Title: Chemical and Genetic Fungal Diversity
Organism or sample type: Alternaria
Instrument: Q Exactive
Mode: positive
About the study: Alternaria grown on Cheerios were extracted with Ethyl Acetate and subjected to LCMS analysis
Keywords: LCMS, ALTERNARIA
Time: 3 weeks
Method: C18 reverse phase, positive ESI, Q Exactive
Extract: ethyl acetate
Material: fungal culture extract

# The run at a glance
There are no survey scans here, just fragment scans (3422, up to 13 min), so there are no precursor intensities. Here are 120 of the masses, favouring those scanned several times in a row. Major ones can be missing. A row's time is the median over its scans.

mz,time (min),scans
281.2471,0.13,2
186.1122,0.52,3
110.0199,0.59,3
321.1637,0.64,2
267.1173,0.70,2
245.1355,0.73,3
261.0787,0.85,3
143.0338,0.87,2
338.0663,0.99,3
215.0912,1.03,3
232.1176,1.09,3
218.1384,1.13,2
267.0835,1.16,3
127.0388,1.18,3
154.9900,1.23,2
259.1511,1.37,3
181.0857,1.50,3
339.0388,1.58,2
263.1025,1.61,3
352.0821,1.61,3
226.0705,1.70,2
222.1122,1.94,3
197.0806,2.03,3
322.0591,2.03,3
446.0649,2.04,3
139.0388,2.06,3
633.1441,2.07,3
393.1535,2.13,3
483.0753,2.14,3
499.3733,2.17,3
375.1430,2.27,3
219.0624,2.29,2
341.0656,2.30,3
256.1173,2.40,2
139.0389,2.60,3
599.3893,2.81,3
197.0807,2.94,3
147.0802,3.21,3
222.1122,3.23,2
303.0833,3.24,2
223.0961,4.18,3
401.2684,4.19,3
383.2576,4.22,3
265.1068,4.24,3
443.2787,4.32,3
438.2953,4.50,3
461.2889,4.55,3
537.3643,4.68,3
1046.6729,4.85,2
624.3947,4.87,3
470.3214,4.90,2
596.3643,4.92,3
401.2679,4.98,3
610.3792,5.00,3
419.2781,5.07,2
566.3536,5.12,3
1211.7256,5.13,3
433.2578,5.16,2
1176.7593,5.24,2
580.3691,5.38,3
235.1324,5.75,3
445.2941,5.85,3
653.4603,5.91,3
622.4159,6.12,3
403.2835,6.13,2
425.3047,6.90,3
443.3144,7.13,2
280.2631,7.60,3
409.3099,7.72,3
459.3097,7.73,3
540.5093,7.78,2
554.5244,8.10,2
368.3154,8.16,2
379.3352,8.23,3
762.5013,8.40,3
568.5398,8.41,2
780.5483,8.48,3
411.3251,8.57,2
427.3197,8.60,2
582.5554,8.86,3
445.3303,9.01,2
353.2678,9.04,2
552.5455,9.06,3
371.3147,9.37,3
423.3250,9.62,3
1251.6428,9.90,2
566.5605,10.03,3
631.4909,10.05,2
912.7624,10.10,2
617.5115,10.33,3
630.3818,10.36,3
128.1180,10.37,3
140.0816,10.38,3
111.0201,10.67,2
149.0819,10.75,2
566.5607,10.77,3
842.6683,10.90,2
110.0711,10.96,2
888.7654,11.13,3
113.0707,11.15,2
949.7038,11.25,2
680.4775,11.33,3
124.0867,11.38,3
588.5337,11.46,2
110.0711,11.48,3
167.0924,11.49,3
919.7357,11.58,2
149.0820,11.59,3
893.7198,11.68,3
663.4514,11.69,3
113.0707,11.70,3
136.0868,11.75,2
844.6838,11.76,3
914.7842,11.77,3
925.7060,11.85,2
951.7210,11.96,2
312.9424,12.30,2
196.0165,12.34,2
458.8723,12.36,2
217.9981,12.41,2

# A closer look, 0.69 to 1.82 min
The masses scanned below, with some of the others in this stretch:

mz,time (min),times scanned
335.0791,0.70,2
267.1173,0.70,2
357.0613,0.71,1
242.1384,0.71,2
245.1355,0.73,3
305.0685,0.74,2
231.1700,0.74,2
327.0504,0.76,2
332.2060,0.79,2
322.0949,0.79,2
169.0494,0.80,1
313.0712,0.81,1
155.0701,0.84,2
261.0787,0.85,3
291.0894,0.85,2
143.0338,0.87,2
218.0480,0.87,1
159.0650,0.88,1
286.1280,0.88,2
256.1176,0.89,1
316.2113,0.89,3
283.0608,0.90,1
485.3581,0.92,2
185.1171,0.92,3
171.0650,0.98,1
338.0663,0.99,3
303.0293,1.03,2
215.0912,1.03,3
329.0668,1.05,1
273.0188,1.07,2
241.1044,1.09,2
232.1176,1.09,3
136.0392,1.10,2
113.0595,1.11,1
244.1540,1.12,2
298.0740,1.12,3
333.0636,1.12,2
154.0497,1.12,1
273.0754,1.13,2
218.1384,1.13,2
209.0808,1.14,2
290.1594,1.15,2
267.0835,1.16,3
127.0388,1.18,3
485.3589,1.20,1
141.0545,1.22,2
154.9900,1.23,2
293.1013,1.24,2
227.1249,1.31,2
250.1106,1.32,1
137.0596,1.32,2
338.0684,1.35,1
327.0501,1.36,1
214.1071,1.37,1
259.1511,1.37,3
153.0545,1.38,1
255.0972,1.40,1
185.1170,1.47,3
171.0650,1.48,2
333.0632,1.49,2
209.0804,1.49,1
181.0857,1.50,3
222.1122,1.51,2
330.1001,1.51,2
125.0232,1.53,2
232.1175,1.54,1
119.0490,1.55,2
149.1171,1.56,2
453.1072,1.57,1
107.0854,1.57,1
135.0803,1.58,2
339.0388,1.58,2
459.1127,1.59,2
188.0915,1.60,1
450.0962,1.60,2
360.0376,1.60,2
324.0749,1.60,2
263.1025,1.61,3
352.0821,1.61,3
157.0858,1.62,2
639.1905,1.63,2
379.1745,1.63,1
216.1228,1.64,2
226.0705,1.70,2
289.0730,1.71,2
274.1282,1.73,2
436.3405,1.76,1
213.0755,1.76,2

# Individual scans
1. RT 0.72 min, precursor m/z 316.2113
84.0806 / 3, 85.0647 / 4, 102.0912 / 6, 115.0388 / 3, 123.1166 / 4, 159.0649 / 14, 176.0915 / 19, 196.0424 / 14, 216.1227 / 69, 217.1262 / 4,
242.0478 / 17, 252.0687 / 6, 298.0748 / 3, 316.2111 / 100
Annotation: [M+H]+ of C16H29NO5; best candidate, uncertain: COC(=O)CCC(=O)OCCN1C(C)(C)CC(O)CC1(C)C.
Chance of each structure for C16H29NO5 [M+H]+: 0.62 COC(=O)CCC(=O)OCCN1C(C)(C)CC(O)CC1(C)C; 0.06 C=C(CC(=O)OC)OOCCN1C(C)(C)CC(O)CC1(C)C; 0.03 COC(=O)CCC(=O)OCCN1C(C)(C)CCC(O)C1(C)C; 0.29 not listed
Fragment ions: 85.0647 C5H9O+; 102.0912 C5H12NO+; 115.0388 C5H7O3+; 123.1166 C9H15+; 159.0649 C7H11O4+; 176.0915 C7H14NO4+; 216.1227 C10H18NO4+; 316.2111 precursor

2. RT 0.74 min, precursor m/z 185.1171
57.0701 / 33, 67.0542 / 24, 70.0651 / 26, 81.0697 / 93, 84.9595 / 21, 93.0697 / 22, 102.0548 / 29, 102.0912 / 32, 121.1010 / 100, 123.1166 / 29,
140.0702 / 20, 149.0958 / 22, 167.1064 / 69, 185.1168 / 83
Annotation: Neutral losses: H2O to 167.1064, 2 H2O to 149.0958, CH2O2 + H2O to 121.1010. Low-mass fragments fit 140.0702 C7H10NO2+, 123.1166 C9H15+, 121.1010 C9H13+, 93.0697 C7H9+, 81.0697 C6H9+, 67.0542 C5H7+, 57.0701 C4H9+.

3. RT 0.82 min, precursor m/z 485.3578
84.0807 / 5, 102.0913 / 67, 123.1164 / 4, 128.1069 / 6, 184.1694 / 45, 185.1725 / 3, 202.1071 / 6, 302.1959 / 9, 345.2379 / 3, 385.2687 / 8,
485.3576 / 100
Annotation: C26H49N2O6+; most likely C26H48N2O6 as [M+H]+. No structure assigned.
Chance of each structure for C26H48N2O6 [M+H]+: 0.49 CC1(C)CC(OC(=O)CCC(=O)OC2CC(C)(C)N(CCO)C(C)(C)C2)CC(C)(C)N1CCO; 0.05 CCON1C(C)(C)CC(OC(=O)CCC(=O)OC2CC(C)(C)N(OCC)C(C)(C)C2)CC1(C)C; 0.46 not listed
Fragment ions: 84.0807 C5H10N+; 102.0913 C5H12NO+; 123.1164 C9H15+; 128.1069 C7H14NO+; 184.1694 C11H22NO+; 202.1071 C9H16NO4+; 302.1959 C15H28NO5+; 385.2687 C20H37N2O5+; 485.3576 precursor

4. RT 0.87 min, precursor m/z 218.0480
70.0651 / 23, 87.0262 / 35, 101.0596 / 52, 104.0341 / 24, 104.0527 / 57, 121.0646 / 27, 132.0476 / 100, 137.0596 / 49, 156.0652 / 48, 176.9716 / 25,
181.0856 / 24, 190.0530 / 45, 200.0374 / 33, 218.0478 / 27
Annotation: C8H12NO4S+; most likely C8H11NO4S as [M+H]+. No structure assigned.
Fragment ions: 70.0651 C4H8N+; 87.0262 C4H7S+; 101.0596 C5H9O2+; 104.0341 C3H6NO3+; 104.0527 C4H10NS+; 121.0646 C8H9O+; 132.0476 C5H10NOS+; 137.0596 C8H9O2+; 156.0652 C7H10NO3+; 190.0530 C7H12NO3S+; 200.0374 C8H10NO3S+; 218.0478 precursor

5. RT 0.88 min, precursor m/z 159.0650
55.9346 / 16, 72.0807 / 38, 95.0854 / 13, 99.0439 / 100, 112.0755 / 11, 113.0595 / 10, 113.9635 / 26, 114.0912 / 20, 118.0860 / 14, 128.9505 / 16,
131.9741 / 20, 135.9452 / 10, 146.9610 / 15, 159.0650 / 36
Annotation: C7H11O4+; most likely C7H10O4 as [M+H]+. No structure assigned.

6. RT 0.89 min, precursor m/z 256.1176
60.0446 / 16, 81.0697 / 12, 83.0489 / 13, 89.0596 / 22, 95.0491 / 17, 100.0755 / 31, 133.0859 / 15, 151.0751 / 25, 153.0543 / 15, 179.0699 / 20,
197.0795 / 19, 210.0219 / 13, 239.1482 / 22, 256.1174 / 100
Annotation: Composition C12H18NO5+; not identified further.
Fragment ions: 60.0446 C2H6NO+; 81.0697 C6H9+; 83.0489 C5H7O+; 89.0596 C4H9O2+; 95.0491 C6H7O+; 100.0755 C5H10NO+; 133.0859 C6H13O3+; 151.0751 C9H11O2+; 153.0543 C8H9O3+; 179.0699 C10H11O3+; 256.1174 precursor

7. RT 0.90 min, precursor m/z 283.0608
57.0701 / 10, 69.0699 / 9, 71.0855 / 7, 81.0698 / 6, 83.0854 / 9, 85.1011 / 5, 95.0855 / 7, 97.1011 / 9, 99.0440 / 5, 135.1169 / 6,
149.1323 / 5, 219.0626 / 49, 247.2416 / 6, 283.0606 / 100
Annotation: Low-mass fragments fit 99.0440 C5H7O2+, 81.0698 C6H9+, 71.0855 C5H11+, 69.0699 C5H9+, 57.0701 C4H9+.

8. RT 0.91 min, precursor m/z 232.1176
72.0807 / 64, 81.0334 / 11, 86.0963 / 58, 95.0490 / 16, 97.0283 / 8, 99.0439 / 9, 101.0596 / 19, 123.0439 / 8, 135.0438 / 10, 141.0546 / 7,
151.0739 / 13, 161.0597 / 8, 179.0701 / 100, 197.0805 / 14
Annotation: Composition C10H18NO5+; not identified further.
Fragment ions: 81.0334 C5H5O+; 95.0490 C6H7O+; 97.0283 C5H5O2+; 99.0439 C5H7O2+; 101.0596 C5H9O2+; 123.0439 C7H7O2+; 135.0438 C8H7O2+; 141.0546 C7H9O3+; 161.0597 C10H9O2+; 179.0701 C10H11O3+; 197.0805 C10H13O4+

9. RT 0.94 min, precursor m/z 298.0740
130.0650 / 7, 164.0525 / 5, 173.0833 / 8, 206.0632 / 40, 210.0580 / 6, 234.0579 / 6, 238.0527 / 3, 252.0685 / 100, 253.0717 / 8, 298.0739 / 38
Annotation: C13H16NO5S+; most likely C13H15NO5S as [M+H]+. No structure assigned.
Fragment ions: 130.0650 C9H8N+; 164.0525 C9H10NS+; 206.0632 C11H12NOS+; 210.0580 C10H12NO2S+; 234.0579 C12H12NO2S+; 252.0685 C12H14NO3S+; 298.0739 precursor

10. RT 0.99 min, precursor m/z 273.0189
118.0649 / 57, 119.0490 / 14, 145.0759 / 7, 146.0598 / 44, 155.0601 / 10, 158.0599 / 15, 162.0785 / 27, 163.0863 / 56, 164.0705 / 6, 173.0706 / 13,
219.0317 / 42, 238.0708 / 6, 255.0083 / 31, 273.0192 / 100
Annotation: Composition C11H11Cl2N2O2+; not identified further.
Fragment ions: 118.0649 C8H8N+; 119.0490 C8H7O+; 145.0759 C9H9N2+; 146.0598 C9H8NO+; 155.0601 C10H7N2+; 158.0599 C10H8NO+; 162.0785 C9H10N2O+•; 163.0863 C9H11N2O+; 164.0705 C9H10NO2+; 173.0706 C10H9N2O+; 219.0317 C11H8ClN2O+; 255.0083 C11H9Cl2N2O+; 273.0192 precursor

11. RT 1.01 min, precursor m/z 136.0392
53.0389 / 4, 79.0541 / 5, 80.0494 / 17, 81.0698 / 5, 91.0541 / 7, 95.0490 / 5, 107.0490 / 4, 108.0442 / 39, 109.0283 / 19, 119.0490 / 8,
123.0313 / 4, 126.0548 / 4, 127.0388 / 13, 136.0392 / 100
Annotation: Composition C7H6NO2+; not identified further.
Fragment ions: 53.0389 C4H5+; 80.0494 C5H6N+; 108.0442 C6H6NO+; 109.0283 C6H5O2+; 136.0392 precursor

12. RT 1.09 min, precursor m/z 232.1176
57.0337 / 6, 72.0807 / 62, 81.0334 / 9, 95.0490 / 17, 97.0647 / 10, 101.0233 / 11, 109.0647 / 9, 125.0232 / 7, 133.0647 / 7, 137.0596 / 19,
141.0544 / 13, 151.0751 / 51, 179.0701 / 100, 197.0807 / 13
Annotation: Composition C10H18NO5+; not identified further.
Fragment ions: 57.0337 C3H5O+; 81.0334 C5H5O+; 95.0490 C6H7O+; 97.0647 C6H9O+; 101.0233 C4H5O3+; 109.0647 C7H9O+; 125.0232 C6H5O3+; 133.0647 C9H9O+; 137.0596 C8H9O2+; 141.0544 C7H9O3+; 151.0751 C9H11O2+; 179.0701 C10H11O3+; 197.0807 C10H13O4+

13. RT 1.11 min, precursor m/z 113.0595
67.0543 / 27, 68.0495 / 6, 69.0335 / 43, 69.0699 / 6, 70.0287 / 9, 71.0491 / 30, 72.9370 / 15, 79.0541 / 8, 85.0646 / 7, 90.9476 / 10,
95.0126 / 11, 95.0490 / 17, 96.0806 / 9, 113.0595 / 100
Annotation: Composition C6H9O2+; not identified further.
Chance of each structure for C6H10O3 [M+H-H2O]+: 0.14 (Hydroxyethyl)methacrylate, C=C(C)C(=O)OCCO; 0.86 not listed
Fragment ions: 67.0543 C5H7+; 69.0335 C4H5O+; 69.0699 C5H9+; 71.0491 C4H7O+; 85.0646 C5H9O+; 95.0490 C6H7O+; 113.0595 precursor

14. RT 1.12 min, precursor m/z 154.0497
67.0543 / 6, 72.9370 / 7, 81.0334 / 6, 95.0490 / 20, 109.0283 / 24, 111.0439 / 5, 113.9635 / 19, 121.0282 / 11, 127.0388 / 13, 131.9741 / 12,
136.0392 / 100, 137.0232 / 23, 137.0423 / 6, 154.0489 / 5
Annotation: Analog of 2,5-dihydroxybenzoic acid (O=C(O)c1cc(O)ccc1O); mass difference -0.9840, +HN -O. (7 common, 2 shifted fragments) Likely C7H7NO3, observed as [M+H]+. The formula is firmer than the structure.
Fragment ions: 81.0334 C5H5O+; 109.0283 C6H5O2+; 111.0439 C6H7O2+; 127.0388 C6H7O3+; 136.0392 C7H6NO2+; 137.0232 C7H5O3+; 154.0489 precursor

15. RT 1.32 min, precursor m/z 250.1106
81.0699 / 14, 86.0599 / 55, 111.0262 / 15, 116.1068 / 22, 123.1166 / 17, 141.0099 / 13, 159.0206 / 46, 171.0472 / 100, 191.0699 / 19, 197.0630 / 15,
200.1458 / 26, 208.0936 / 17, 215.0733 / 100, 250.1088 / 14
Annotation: Composition C10H20NO4S+; not identified further.
Fragment ions: 81.0699 C6H9+; 111.0262 C6H7S+; 123.1166 C9H15+; 171.0472 C8H11O2S+; 197.0630 C10H13O2S+; 215.0733 C10H15O3S+; 250.1088 precursor

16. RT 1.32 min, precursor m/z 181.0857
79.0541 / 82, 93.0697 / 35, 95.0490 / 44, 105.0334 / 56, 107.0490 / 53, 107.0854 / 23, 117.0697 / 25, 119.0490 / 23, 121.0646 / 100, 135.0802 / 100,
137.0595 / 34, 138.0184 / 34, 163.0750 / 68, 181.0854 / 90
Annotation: Composition C10H13O3+; not identified further.
Fragment ions: 79.0541 C6H7+; 93.0697 C7H9+; 95.0490 C6H7O+; 105.0334 C7H5O+; 107.0490 C7H7O+; 107.0854 C8H11+; 117.0697 C9H9+; 119.0490 C8H7O+; 121.0646 C8H9O+; 135.0802 C9H11O+; 137.0595 C8H9O2+; 163.0750 C10H11O2+; 181.0854 precursor

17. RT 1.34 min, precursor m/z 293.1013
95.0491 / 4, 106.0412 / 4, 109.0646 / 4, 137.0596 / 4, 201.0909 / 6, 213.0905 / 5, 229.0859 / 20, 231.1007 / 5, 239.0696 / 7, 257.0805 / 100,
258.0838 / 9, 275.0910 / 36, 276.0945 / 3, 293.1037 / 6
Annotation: Formula C15H16O6, ion [M+H]+. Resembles Altenuene (COc1cc(O)c2c(c1)C1=CC(O)C(O)CC1(C)OC2=O) but not peak for peak; possibly an isomer.
Fragment ions: 201.0909 C13H13O2+; 213.0905 C14H13O2+; 229.0859 C14H13O3+; 231.1007 C14H15O3+; 239.0696 C15H11O3+; 257.0805 C15H13O4+; 275.0910 C15H15O5+; 293.1037 precursor

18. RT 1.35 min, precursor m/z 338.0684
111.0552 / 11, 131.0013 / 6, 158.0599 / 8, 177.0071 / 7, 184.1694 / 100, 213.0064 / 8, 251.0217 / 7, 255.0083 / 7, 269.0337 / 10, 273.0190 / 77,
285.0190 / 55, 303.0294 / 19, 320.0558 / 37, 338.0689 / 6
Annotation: Reads as metal adduct ion.

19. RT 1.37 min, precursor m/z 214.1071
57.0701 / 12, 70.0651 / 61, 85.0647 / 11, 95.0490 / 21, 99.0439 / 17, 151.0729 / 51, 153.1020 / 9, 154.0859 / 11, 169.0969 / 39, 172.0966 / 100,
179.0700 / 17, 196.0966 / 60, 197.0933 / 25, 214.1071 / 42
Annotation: Composition C10H16NO4+; not identified further.
Fragment ions: 57.0701 C4H9+; 70.0651 C4H8N+; 85.0647 C5H9O+; 95.0490 C6H7O+; 99.0439 C5H7O2+; 154.0859 C8H12NO2+; 172.0966 C8H14NO3+; 179.0700 C10H11O3+; 196.0966 C10H14NO3+; 214.1071 precursor

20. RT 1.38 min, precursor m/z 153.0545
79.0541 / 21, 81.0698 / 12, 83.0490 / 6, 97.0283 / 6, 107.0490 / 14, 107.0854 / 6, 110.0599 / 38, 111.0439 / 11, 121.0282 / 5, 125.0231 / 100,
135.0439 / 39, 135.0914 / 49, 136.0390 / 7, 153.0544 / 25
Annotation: Composition C8H9O3+; not identified further.
Fragment ions: 79.0541 C6H7+; 81.0698 C6H9+; 83.0490 C5H7O+; 97.0283 C5H5O2+; 107.0490 C7H7O+; 111.0439 C6H7O2+; 121.0282 C7H5O2+; 125.0231 C6H5O3+; 135.0439 C8H7O2+; 153.0544 precursor

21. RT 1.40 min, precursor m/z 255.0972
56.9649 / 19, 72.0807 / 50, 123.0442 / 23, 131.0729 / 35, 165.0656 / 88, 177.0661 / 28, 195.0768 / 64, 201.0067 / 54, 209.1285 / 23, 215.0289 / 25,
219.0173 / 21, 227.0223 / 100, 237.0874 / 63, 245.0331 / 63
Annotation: Best ion formula, uncertain: C11H15N2O5+. Likely class: Benzene and substituted derivatives.
Fragment ions: 72.0807 C4H10N+; 123.0442 C7H7O2+; 131.0729 C9H9N+•; 165.0656 C8H9N2O2+; 177.0661 C9H9N2O2+; 195.0768 C9H11N2O3+; 237.0874 C11H13N2O4+

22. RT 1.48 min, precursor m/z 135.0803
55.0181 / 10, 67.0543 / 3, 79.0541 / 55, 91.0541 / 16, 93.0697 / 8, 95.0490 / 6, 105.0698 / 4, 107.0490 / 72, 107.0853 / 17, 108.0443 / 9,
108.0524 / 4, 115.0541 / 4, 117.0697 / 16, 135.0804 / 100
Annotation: Composition C9H11O+; not identified further.
Fragment ions: 55.0181 C3H3O+; 67.0543 C5H7+; 79.0541 C6H7+; 91.0541 C7H7+; 93.0697 C7H9+; 95.0490 C6H7O+; 105.0698 C8H9+; 107.0490 C7H7O+; 107.0853 C8H11+; 117.0697 C9H9+; 135.0804 precursor

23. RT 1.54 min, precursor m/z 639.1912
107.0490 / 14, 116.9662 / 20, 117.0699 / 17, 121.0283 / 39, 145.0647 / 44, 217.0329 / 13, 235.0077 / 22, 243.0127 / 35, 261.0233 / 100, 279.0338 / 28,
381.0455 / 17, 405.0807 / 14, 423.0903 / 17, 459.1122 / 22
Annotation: Best formula C29H34O16 as [M+H]+; not identified further.
Fragment ions: 107.0490 C7H7O+; 117.0699 C9H9+; 121.0283 C7H5O2+; 145.0647 C10H9O+; 235.0077 C7H7O9+; 243.0127 C9H7O8+; 261.0233 C9H9O9+; 279.0338 C9H11O10+; 381.0455 C16H13O11+; 405.0807 C19H17O10+; 423.0903 C19H19O11+; 459.1122 C19H23O13+

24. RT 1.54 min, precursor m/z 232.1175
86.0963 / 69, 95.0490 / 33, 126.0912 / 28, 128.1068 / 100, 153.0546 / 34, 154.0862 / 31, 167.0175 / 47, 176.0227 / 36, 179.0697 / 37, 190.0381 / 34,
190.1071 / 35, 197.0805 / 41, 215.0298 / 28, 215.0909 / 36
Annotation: Composition C10H18NO5+; not identified further.
Fragment ions: 95.0490 C6H7O+; 153.0546 C8H9O3+; 154.0862 C8H12NO2+; 179.0697 C10H11O3+; 190.1071 C8H16NO4+; 197.0805 C10H13O4+; 215.0909 C10H15O5+

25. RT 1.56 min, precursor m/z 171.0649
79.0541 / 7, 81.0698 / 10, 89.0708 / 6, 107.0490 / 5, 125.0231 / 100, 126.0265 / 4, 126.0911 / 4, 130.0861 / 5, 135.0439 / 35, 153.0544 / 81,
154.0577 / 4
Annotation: C8H11O4+; most likely C8H10O4 as [M+H]+. No structure assigned.
Fragment ions: 79.0541 C6H7+; 81.0698 C6H9+; 107.0490 C7H7O+; 125.0231 C6H5O3+; 135.0439 C8H7O2+; 153.0544 C8H9O3+

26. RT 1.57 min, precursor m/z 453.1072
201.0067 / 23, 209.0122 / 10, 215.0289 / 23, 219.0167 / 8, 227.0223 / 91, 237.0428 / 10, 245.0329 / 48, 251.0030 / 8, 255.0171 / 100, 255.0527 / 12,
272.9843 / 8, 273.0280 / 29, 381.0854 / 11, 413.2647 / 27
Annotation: Tentative formulas, best first: C18H21N4O8S+ 0.19.

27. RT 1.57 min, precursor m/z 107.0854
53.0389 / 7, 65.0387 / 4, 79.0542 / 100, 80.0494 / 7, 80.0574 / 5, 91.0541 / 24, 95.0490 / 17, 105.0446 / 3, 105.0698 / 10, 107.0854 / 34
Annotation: Best ion formula, uncertain: C8H11+.
Fragment ions: 53.0389 C4H5+; 65.0387 C5H5+; 79.0542 C6H7+; 91.0541 C7H7+; 107.0854 precursor

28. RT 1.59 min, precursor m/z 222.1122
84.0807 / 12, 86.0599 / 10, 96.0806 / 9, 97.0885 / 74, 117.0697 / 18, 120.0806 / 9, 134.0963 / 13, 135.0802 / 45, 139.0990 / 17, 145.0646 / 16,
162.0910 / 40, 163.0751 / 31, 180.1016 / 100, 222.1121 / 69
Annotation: Composition C12H16NO3+; not identified further.
Fragment ions: 84.0807 C5H10N+; 86.0599 C4H8NO+; 96.0806 C6H10N+; 117.0697 C9H9+; 120.0806 C8H10N+; 134.0963 C9H12N+; 135.0802 C9H11O+; 145.0646 C10H9O+; 162.0910 C10H12NO+; 163.0751 C10H11O2+; 180.1016 C10H14NO2+; 222.1121 precursor

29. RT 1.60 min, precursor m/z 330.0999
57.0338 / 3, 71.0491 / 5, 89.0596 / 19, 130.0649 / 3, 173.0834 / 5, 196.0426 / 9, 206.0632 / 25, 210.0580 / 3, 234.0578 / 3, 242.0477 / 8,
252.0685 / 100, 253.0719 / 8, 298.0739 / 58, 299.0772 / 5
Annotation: C14H20NO6S+; most likely C14H19NO6S as [M+H]+. No structure assigned.
Fragment ions: 71.0491 C4H7O+; 89.0596 C4H9O2+; 196.0426 C9H10NO2S+; 206.0632 C11H12NOS+; 242.0477 C10H12NO4S+; 252.0685 C12H14NO3S+; 298.0739 C13H16NO5S+

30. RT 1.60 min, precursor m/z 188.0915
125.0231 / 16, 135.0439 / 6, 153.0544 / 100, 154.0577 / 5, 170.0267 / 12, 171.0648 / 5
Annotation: C8H14NO4+; most likely C8H10O4 as [M+NH4]+. No structure assigned. Likely class: Furans.
Fragment ions: 125.0231 C6H5O3+; 135.0439 C8H7O2+; 153.0544 C8H9O3+; 171.0648 C8H11O4+

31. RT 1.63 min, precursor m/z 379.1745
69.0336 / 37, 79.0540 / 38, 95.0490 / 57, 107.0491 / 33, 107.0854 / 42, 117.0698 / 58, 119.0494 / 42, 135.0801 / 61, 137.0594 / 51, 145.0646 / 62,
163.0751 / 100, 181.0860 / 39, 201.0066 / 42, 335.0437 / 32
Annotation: Composition C20H27O7+; not identified further.
Fragment ions: 69.0336 C4H5O+; 79.0540 C6H7+; 95.0490 C6H7O+; 107.0491 C7H7O+; 107.0854 C8H11+; 117.0698 C9H9+; 119.0494 C8H7O+; 135.0801 C9H11O+; 137.0594 C8H9O2+; 145.0646 C10H9O+; 163.0751 C10H11O2+; 181.0860 C10H13O3+

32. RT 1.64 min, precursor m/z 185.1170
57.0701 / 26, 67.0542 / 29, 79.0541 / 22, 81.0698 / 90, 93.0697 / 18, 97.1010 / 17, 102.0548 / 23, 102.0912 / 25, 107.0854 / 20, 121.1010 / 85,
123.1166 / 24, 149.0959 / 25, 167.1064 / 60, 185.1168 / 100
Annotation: C10H17O3+; most likely C10H16O3 as [M+H]+. No structure assigned.
Fragment ions: 57.0701 C4H9+; 67.0542 C5H7+; 79.0541 C6H7+; 81.0698 C6H9+; 93.0697 C7H9+; 97.1010 C7H13+; 107.0854 C8H11+; 121.1010 C9H13+; 123.1166 C9H15+; 149.0959 C10H13O+; 167.1064 C10H15O2+; 185.1168 precursor

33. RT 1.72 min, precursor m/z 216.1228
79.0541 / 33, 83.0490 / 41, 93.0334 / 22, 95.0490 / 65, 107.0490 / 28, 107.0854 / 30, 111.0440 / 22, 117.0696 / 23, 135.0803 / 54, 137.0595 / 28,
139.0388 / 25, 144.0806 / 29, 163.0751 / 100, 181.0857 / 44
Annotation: Composition C10H18NO4+; not identified further.
Fragment ions: 79.0541 C6H7+; 83.0490 C5H7O+; 93.0334 C6H5O+; 95.0490 C6H7O+; 107.0490 C7H7O+; 107.0854 C8H11+; 111.0440 C6H7O2+; 117.0696 C9H9+; 135.0803 C9H11O+; 137.0595 C8H9O2+; 139.0388 C7H7O3+; 163.0751 C10H11O2+; 181.0857 C10H13O3+

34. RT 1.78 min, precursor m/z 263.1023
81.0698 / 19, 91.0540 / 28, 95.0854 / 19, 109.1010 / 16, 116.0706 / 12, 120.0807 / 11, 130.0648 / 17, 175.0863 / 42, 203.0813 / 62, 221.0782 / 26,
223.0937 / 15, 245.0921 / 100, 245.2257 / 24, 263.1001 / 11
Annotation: C13H15N2O4+; most likely C13H14N2O4 as [M+H]+. No structure assigned. Likely class: Carboxylic acids and derivatives.
Chance of each structure for C13H14N2O4 [M+H]+: 0.46 O=C(O)CC1NC(=O)C(Cc2ccccc2)NC1=O; 0.54 not listed
Fragment ions: 81.0698 C6H9+; 91.0540 C7H7+; 95.0854 C7H11+; 116.0706 C5H10NO2+; 120.0807 C8H10N+; 130.0648 C9H8N+; 175.0863 C10H11N2O+; 203.0813 C11H11N2O2+; 245.0921 C13H13N2O3+; 263.1001 precursor

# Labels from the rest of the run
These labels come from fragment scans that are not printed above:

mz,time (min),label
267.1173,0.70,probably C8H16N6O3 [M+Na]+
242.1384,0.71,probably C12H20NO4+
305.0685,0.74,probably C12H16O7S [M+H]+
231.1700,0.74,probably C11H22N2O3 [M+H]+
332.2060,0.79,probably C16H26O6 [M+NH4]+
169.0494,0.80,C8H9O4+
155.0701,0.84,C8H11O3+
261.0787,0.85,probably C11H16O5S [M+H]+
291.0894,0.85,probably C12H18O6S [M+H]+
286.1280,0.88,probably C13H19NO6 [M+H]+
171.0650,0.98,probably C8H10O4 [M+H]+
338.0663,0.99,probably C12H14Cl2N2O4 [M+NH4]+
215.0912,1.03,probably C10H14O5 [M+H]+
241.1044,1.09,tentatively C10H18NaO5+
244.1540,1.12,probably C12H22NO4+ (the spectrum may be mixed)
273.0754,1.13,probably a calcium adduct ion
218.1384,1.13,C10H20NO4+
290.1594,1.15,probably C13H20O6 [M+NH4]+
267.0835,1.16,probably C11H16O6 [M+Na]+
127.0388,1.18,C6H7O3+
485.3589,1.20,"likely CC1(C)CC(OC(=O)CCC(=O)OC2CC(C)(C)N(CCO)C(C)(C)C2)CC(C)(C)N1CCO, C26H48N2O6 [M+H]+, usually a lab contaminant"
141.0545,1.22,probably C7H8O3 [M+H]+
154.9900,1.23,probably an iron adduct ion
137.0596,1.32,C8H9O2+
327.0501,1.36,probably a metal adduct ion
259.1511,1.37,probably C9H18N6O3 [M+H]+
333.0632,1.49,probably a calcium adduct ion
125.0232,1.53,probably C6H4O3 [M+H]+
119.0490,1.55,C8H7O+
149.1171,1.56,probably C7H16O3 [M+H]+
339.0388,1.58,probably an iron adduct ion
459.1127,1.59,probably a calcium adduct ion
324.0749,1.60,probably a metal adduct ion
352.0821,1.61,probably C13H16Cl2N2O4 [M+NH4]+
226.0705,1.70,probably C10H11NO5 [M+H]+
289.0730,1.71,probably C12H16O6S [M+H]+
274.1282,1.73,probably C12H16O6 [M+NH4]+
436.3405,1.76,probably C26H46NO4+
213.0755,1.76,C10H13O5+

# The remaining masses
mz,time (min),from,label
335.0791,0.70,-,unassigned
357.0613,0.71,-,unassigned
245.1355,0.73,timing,probably [M+H]+ of the molecule that gives 267.1173 (C8H16N6O3)
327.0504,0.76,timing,probably [M+Na]+ of the molecule that gives 305.0685 (C12H16O7S)
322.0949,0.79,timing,probably [M+NH4]+ of the molecule that gives 305.0685 (C12H16O7S)
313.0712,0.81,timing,probably [M+Na]+ of the molecule that gives 291.0894 (C12H18O6S)
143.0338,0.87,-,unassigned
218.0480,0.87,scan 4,probably C8H11NO4S [M+H]+
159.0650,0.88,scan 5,probably C7H10O4 [M+H]+
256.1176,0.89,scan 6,C12H18NO5+
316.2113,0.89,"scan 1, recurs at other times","tentatively COC(=O)CCC(=O)OCCN1C(C)(C)CC(O)CC1(C)C, C16H29NO5 [M+H]+, usually a lab contaminant (perhaps background, or a peak's tail)"
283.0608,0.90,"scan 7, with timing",probably [M+Na]+ of the molecule that gives 261.0787 (C11H16O5S)
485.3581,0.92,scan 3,probably C26H48N2O6 [M+H]+
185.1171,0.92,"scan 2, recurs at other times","unassigned (perhaps background, or a peak's tail)"
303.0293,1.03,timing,probably [M+H-H2O]+ of the molecule that gives 338.0663 (C12H14Cl2N2O4)
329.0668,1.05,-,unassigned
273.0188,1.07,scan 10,C11H11Cl2N2O2+
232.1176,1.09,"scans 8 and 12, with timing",probably [M+NH4]+ of the molecule that gives 215.0912 (C10H14O5)
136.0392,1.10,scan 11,C7H6NO2+
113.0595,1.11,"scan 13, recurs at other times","C6H9O2+ (perhaps background, or a peak's tail)"
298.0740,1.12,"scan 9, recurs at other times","probably C13H15NO5S [M+H]+ (perhaps background, or a peak's tail)"
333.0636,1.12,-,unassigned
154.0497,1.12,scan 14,probably C7H7NO3 [M+H]+
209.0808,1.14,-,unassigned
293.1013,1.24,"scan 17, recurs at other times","tentatively Altenuene or an isomer, C15H16O6 [M+H]+ (perhaps background, or a peak's tail)"
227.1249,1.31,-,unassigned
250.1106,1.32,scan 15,C10H20NO4S+
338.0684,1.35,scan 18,probably a metal adduct ion
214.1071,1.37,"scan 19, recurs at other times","C10H16NO4+ (perhaps background, or a peak's tail)"
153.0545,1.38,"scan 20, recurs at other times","C8H9O3+ (perhaps background, or a peak's tail)"
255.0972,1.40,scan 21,tentatively C11H15N2O5+
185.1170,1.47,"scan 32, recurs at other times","probably C10H16O3 [M+H]+ (perhaps background, or a peak's tail)"
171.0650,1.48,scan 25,probably C8H10O4 [M+H]+
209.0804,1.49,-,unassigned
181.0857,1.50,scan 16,C10H13O3+
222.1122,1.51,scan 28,C12H16NO3+
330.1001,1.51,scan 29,probably C14H19NO6S [M+H]+
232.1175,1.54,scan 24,C10H18NO5+
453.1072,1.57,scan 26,unassigned
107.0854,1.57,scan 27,tentatively C8H11+
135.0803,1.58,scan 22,C9H11O+
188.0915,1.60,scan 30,probably C8H10O4 [M+NH4]+
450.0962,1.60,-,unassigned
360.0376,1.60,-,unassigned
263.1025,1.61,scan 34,probably C13H14N2O4 [M+H]+
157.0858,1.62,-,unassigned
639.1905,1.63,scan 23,probably C29H34O16 [M+H]+
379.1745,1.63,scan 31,C20H27O7+
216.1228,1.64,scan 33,C10H18NO4+

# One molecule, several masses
- At 0.70 min, 2 masses probably come from one molecule, C8H16N6O3: 267.1173 [M+Na]+ and 245.1355 [M+H]+.
- At 0.74 min, 3 masses probably come from one molecule, C12H16O7S: 305.0685 [M+H]+, 327.0504 [M+Na]+ and 322.0949 [M+NH4]+.
- At 0.85 min, 2 masses probably come from one molecule, C11H16O5S: 261.0787 [M+H]+ and 283.0608 [M+Na]+.
- At 0.85 min, 2 masses probably come from one molecule, C12H18O6S: 291.0894 [M+H]+ and 313.0712 [M+Na]+.
- At 0.99 min, 2 masses probably come from one molecule, C12H14Cl2N2O4: 338.0663 [M+NH4]+ and 303.0293 [M+H-H2O]+.
- At 1.03 min, 2 masses probably come from one molecule, C10H14O5: 215.0912 [M+H]+ and 232.1176 [M+NH4]+.